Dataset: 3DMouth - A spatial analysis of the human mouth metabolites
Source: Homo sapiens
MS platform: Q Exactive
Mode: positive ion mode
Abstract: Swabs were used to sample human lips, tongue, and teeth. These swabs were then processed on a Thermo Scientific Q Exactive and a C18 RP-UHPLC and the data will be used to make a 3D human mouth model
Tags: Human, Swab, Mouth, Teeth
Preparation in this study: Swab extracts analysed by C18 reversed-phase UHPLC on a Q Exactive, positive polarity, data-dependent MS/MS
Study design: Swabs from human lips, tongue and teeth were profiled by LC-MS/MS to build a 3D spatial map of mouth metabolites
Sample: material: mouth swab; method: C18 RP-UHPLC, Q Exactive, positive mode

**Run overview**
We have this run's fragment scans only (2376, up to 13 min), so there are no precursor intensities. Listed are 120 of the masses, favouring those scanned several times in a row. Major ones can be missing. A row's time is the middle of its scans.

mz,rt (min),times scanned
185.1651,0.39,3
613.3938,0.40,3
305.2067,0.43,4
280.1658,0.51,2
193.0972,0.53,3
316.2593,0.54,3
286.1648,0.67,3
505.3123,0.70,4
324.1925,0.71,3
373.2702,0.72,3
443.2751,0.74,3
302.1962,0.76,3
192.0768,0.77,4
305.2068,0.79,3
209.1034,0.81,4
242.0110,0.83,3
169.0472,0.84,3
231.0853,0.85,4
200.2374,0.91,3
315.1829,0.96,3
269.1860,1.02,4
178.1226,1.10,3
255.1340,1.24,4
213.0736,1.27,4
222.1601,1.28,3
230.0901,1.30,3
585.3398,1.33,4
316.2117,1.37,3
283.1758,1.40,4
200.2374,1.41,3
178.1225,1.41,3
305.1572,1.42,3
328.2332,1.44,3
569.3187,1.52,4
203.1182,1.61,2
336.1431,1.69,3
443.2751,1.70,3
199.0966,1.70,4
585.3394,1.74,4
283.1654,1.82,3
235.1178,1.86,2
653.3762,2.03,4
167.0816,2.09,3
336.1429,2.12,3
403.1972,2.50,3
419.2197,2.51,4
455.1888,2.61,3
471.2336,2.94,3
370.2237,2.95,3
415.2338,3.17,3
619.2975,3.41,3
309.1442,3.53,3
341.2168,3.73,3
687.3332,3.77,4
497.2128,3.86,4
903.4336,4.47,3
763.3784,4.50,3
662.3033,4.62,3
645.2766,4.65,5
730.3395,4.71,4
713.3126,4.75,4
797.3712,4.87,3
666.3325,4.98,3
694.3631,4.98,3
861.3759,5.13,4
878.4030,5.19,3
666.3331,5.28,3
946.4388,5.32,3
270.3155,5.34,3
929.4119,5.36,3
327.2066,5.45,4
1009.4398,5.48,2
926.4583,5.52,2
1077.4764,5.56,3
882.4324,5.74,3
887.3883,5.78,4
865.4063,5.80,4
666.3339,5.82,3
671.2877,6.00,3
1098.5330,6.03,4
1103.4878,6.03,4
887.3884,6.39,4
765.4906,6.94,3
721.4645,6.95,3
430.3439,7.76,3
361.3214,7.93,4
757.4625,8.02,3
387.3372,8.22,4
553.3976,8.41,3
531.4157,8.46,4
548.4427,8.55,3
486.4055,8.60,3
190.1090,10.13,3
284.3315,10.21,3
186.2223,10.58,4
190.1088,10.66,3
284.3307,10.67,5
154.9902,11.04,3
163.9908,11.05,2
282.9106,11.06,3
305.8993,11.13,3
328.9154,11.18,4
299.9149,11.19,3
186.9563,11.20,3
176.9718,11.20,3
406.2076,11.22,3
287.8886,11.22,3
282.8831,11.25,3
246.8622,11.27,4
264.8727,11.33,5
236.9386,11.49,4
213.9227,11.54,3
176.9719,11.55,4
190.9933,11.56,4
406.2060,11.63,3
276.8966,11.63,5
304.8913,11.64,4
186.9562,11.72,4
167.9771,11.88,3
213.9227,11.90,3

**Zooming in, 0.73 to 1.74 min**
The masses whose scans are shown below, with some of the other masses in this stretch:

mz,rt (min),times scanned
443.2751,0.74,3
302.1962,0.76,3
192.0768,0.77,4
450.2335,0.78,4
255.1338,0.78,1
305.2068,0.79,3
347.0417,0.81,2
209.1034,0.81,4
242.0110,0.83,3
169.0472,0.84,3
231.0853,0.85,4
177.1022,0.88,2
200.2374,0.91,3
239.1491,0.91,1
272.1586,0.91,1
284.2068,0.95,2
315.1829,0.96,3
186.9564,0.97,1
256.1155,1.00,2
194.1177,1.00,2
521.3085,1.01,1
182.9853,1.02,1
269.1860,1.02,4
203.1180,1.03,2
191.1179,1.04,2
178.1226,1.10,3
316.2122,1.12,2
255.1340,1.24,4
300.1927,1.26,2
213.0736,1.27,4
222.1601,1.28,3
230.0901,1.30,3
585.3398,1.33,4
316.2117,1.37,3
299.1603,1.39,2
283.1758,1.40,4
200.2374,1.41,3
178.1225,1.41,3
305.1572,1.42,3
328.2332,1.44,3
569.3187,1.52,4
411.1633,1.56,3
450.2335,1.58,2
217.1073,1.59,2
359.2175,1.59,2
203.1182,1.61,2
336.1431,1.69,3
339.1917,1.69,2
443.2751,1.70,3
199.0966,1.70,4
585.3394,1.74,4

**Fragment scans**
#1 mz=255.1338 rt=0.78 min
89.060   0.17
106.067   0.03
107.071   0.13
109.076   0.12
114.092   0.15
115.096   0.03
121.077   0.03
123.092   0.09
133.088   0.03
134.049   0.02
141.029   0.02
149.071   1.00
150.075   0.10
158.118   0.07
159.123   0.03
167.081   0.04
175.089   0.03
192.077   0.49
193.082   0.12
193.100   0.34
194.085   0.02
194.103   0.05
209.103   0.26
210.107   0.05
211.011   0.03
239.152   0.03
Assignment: C12H19N2O4+; most likely C12H18N2O4 as [M+H]+. No structure assigned. Estimated probability 0.89. Likely class: Benzene and substituted derivatives.
Peak assignments: 193.100: C10H13N2O2+ loss of C2H6O2; 167.081: C8H11N2O2+ loss of C4H8O2; 158.118: C8H16NO2+ loss of C4H3NO2; 149.071: C8H9N2O+; 123.092: C7H11N2+; 114.092: C6H12NO+; 109.076: C6H9N2+; 107.071: C4H11O3+; 89.060: C4H9O2+
Structure candidates for C12H18N2O4 [M+H]+, most likely first: Cc1ccc(NC(=O)OCCOCCO)cc1N (18%); Cc1ccc(N)cc1NC(=O)OCCOCCO (13%); not listed (69%)

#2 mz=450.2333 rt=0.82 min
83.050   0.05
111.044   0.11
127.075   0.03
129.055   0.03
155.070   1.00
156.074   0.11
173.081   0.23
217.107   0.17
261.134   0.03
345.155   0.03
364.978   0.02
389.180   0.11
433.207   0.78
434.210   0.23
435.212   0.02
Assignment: Likely 1,4,7,14,17,20-hexaoxacyclohexacosane-8,13,21,26-tetrone, O=C1CCCCC(=O)OCCOCCOC(=O)CCCCC(=O)OCCOCCO1 (C20H32O10, [M+NH4]+). Estimated probability 0.74. Likely class: Carboxylic acids and derivatives.
Peak assignments: 433.207: C20H33O10+ loss of NH3; 389.180: C18H29O9+ loss of C2H7NO; 217.107: C10H17O5+; 111.044: C6H7O2+; 83.050: C5H7O+
Structure candidates for C20H32O10 [M+NH4]+, most likely first: 1,4,7,14,17,20-hexaoxacyclohexacosane-8,13,21,26-tetrone, O=C1CCCCC(=O)OCCOCCOC(=O)CCCCC(=O)OCCOCCO1 (74%); not listed (26%)

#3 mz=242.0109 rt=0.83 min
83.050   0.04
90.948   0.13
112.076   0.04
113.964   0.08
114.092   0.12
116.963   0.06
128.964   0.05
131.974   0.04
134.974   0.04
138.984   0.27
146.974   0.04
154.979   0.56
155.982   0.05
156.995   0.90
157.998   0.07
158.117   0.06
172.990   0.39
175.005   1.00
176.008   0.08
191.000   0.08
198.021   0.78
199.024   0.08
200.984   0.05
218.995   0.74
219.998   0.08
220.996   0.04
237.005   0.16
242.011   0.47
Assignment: Likely iron adduct ion: FeC8H12NO4+. Estimated probability 0.91.

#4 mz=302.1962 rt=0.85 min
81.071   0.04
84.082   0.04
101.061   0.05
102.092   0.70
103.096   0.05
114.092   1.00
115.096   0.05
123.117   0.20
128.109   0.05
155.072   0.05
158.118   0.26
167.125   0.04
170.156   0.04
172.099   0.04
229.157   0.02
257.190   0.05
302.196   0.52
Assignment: C15H28NO5+; most likely C15H27NO5 as [M+H]+. No structure assigned. This scan alone may not settle the call. Estimated probability 0.80.
Peak assignments: 302.196: C15H28NO5+ precursor; 172.099: C8H14NO3+; 158.118: C8H16NO2+; 128.109: C7H14NO+; 123.117: C9H15+; 114.092: C6H12NO+; 102.092: C5H12NO+; 101.061: C5H9O2+; 84.082: C5H10N+
Structure candidates for C15H27NO5 [M+H]+, most likely first: CC1(C)CC(OC(=O)CCC(=O)O)CC(C)(C)N1CCO (46%); CC1(C)CC(O)CC(C)(C)N1CCOC(=O)CCC(=O)O (3%); CCON1C(C)(C)CC(OC(=O)CCC(=O)O)CC1(C)C (3%); not listed (48%)

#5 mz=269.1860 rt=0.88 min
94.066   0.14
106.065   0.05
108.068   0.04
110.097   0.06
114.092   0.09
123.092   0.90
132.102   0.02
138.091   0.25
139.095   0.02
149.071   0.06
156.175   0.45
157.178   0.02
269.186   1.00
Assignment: Best ion formula, uncertain: C14H25N2O3+. This scan alone may not settle the call. Estimated probability 0.73.
Peak assignments: 269.186: C14H25N2O3+ precursor; 156.175: C10H22N+; 138.091: C8H12NO+; 123.092: C7H11N2+; 114.092: C6H12NO+; 110.097: C7H12N+; 106.065: C7H8N+; 94.066: C6H8N+

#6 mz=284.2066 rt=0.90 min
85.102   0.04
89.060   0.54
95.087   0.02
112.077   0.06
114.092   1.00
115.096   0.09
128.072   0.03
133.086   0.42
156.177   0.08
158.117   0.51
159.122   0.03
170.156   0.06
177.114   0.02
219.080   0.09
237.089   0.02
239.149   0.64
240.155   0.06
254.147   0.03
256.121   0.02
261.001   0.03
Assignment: Best ion formula, uncertain: C12H30NO6+. This scan alone may not settle the call. Estimated probability 0.66.
Peak assignments: 239.149: C10H23O6+ loss of C2H7N; 170.156: C10H20NO+; 156.177: C10H22N+; 133.086: C6H13O3+; 89.060: C4H9O2+

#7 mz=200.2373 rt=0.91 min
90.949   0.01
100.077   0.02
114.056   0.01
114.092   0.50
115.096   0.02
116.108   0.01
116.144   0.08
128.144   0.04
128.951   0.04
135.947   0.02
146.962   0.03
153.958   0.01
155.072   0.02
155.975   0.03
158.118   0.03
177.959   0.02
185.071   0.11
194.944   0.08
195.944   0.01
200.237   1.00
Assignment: Best ion formula, uncertain: C13H30N+.

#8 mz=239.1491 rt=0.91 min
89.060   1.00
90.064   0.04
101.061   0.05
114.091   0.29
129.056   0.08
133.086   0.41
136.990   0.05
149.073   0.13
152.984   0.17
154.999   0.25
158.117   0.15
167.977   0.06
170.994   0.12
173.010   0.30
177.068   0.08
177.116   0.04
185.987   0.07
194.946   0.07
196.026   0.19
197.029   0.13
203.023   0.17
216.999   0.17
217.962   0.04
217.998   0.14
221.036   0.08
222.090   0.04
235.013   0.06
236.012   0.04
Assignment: Best ion formula, uncertain: C10H23O6+. Some main peaks are unassigned, so the spectrum may be mixed.

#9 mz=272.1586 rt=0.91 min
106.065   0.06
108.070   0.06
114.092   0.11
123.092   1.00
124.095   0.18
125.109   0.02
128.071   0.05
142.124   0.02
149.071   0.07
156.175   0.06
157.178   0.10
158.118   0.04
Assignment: Best ion formula, uncertain: C15H19N4O+. The selected precursor is its M+1 isotope peak. Estimated probability 0.61.

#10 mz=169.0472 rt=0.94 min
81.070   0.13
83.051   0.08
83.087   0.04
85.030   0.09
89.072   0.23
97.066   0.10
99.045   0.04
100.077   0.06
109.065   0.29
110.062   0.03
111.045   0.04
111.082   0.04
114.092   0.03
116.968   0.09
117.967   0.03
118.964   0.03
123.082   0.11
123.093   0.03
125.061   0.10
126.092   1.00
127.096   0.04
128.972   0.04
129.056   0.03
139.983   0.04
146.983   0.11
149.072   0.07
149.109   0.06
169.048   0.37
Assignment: Best ion formula, uncertain: C6H10NaO4+. Some main peaks are unassigned, so the spectrum may be mixed.

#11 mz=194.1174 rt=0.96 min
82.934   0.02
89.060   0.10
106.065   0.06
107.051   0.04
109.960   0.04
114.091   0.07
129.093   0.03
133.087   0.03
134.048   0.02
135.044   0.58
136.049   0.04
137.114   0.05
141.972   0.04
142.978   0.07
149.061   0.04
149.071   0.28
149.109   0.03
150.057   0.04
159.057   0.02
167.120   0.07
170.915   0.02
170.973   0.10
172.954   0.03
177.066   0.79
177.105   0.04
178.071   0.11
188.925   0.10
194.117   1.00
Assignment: The ion is C11H16NO2+.

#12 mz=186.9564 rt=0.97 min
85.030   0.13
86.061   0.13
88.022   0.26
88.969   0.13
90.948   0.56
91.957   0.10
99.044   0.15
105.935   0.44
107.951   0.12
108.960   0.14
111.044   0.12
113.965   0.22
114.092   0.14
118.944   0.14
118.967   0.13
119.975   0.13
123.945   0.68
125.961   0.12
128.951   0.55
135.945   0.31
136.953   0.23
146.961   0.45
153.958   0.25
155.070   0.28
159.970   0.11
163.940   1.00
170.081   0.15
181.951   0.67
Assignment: Likely inorganic or metal-containing ion. Estimated probability 0.80.

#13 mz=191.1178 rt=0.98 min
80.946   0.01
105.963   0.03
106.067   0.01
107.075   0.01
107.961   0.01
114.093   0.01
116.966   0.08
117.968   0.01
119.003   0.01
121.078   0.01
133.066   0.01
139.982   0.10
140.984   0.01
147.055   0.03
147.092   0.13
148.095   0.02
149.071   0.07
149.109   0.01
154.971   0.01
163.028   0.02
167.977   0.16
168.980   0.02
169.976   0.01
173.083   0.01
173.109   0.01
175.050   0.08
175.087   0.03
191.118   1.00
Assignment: Best ion formula, uncertain: C11H15N2O+. This scan alone may not settle the call.

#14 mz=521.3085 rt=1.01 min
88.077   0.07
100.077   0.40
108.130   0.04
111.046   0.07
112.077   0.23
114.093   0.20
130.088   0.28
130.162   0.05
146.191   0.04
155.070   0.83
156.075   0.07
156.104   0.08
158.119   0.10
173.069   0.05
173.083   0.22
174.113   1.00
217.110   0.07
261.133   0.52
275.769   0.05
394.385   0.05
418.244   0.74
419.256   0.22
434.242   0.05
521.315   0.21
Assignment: Best ion formula, uncertain: C25H41N6O6+. Another ion of the same compound would help confirm this. Estimated probability 0.60.
Peak assignments: 521.315: C25H41N6O6+ precursor; 434.242: C21H32N5O5+ loss of C4H9NO; 418.244: C21H32N5O4+; 174.113: C8H16NO3+; 158.119: C8H16NO2+; 156.104: C8H14NO2+; 130.088: C6H12NO2+; 114.093: C6H12NO+; 112.077: C6H10NO+; 111.046: C6H7O2+; 100.077: C5H10NO+; 88.077: C4H10NO+

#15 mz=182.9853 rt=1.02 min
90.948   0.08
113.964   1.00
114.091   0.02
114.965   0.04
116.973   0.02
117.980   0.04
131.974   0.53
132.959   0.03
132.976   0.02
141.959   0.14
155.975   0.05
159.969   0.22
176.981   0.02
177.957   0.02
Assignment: Likely inorganic or metal-containing ion. Estimated probability 0.80.

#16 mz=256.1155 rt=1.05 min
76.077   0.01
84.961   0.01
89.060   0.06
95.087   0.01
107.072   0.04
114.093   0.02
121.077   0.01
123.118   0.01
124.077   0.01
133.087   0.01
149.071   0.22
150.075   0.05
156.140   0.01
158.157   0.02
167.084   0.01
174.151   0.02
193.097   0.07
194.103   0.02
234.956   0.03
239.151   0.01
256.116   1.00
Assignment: The ion is C10H19NNaO5+. Another ion of the same compound would help confirm this.

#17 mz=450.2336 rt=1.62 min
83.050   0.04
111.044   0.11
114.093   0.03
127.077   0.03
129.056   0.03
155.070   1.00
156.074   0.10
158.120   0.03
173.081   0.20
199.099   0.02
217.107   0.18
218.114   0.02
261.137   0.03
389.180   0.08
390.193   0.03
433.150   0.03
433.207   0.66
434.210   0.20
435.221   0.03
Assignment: Likely 1,4,7,14,17,20-hexaoxacyclohexacosane-8,13,21,26-tetrone, O=C1CCCCC(=O)OCCOCCOC(=O)CCCCC(=O)OCCOCCO1 (C20H32O10, [M+NH4]+). Estimated probability 0.74.
Peak assignments: 433.207: C20H33O10+ loss of NH3; 389.180: C18H29O9+ loss of C2H7NO; 217.107: C10H17O5+; 111.044: C6H7O2+; 83.050: C5H7O+
Structure candidates for C20H32O10 [M+NH4]+, most likely first: 1,4,7,14,17,20-hexaoxacyclohexacosane-8,13,21,26-tetrone, O=C1CCCCC(=O)OCCOCCOC(=O)CCCCC(=O)OCCOCCO1 (74%); not listed (26%)

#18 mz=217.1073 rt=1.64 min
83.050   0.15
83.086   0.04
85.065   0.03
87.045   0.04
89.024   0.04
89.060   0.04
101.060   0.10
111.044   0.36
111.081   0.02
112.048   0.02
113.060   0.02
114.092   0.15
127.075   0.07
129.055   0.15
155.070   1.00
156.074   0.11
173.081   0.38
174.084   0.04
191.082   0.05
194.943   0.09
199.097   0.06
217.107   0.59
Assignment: C10H17O5+; most likely C10H16O5 as [M+H]+. No structure assigned. Estimated probability 0.77.
Peak assignments: 217.107: C10H17O5+ precursor; 199.097: C10H15O4+ loss of H2O; 129.055: C6H9O3+ loss of C4H8O2; 127.075: C7H11O2+ loss of C3H6O3; 111.044: C6H7O2+; 101.060: C5H9O2+; 89.024: C3H5O3+; 83.086: C6H11+; 83.050: C5H7O+

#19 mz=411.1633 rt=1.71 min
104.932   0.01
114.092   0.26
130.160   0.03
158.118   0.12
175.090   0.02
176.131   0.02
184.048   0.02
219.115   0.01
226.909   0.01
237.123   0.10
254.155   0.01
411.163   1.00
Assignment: C16H23N6O7+; most likely C16H22N6O7 as [M+H]+. No structure assigned. This scan alone may not settle the call. Estimated probability 0.73.
Peak assignments: 411.163: C16H23N6O7+ precursor; 237.123: C12H17N2O3+; 219.115: C12H15N2O2+; 158.118: C8H16NO2+; 114.092: C6H12NO+

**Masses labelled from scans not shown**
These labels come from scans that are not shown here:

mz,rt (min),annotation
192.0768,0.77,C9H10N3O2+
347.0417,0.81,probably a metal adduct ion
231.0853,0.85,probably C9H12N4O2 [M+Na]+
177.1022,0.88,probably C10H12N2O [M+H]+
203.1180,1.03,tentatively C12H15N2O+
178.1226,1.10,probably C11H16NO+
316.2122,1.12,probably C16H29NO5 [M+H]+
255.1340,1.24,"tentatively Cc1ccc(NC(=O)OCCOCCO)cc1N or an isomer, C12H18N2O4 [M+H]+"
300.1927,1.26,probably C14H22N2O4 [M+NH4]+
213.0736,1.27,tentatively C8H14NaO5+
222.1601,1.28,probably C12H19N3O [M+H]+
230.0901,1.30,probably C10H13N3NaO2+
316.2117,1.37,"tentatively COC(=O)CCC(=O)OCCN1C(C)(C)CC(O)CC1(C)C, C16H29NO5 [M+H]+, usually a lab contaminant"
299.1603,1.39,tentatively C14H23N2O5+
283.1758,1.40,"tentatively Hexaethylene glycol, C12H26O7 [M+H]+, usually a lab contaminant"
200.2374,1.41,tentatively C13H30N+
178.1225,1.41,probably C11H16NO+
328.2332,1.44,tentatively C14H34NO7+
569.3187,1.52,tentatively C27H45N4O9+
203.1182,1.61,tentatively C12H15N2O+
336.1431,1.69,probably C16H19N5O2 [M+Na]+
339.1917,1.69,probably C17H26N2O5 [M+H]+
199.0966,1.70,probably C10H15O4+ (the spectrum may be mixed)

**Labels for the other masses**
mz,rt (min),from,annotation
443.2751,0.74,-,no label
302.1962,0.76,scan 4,probably C15H27NO5 [M+H]+
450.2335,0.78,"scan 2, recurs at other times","likely 1,4,7,14,17,20-hexaoxacyclohexacosane-8,13,21,26-tetrone, C20H32O10 [M+NH4]+, usually a lab contaminant (perhaps background, or a peak's tail)"
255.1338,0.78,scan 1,probably C12H18N2O4 [M+H]+
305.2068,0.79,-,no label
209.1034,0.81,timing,probably [M+H]+ of the molecule that gives 231.0853 (C9H12N4O2)
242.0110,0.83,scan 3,probably an iron adduct ion
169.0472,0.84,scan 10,tentatively C6H10NaO4+ (the spectrum may be mixed)
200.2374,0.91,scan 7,tentatively C13H30N+
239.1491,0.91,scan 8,tentatively C10H23O6+ (the spectrum may be mixed)
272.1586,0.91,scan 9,perhaps an isotope peak of C15H19N4O+
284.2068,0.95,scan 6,tentatively C12H30NO6+
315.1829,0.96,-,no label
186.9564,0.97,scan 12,probably an inorganic or metal-containing ion
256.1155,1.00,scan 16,probably C10H19NNaO5+
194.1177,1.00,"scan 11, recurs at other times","probably C11H16NO2+ (perhaps background, or a peak's tail)"
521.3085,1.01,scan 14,tentatively C25H41N6O6+
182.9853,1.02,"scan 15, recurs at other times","probably an inorganic or metal-containing ion (perhaps background, or a peak's tail)"
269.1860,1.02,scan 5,tentatively C14H25N2O3+
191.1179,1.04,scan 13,tentatively C11H15N2O+
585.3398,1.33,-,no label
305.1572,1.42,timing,"probably [M+Na]+ of the molecule that gives 283.1758 (tentatively Hexaethylene glycol), usually a lab contaminant"
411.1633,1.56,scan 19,probably C16H22N6O7 [M+H]+
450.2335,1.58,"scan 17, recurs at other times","likely 1,4,7,14,17,20-hexaoxacyclohexacosane-8,13,21,26-tetrone, C20H32O10 [M+NH4]+, usually a lab contaminant (perhaps background, or a peak's tail)"
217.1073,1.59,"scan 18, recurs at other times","probably C10H16O5 [M+H]+ (perhaps background, or a peak's tail)"
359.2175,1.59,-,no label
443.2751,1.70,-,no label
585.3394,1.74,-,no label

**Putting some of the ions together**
- At 0.85 min, 2 masses probably come from one molecule, C9H12N4O2: 231.0853 [M+Na]+ and 209.1034 [M+H]+.
- At 1.40 min, 2 masses probably come from one molecule, tentatively Hexaethylene glycol (C12H26O7), usually a lab contaminant: 283.1758 [M+H]+ and 305.1572 [M+Na]+.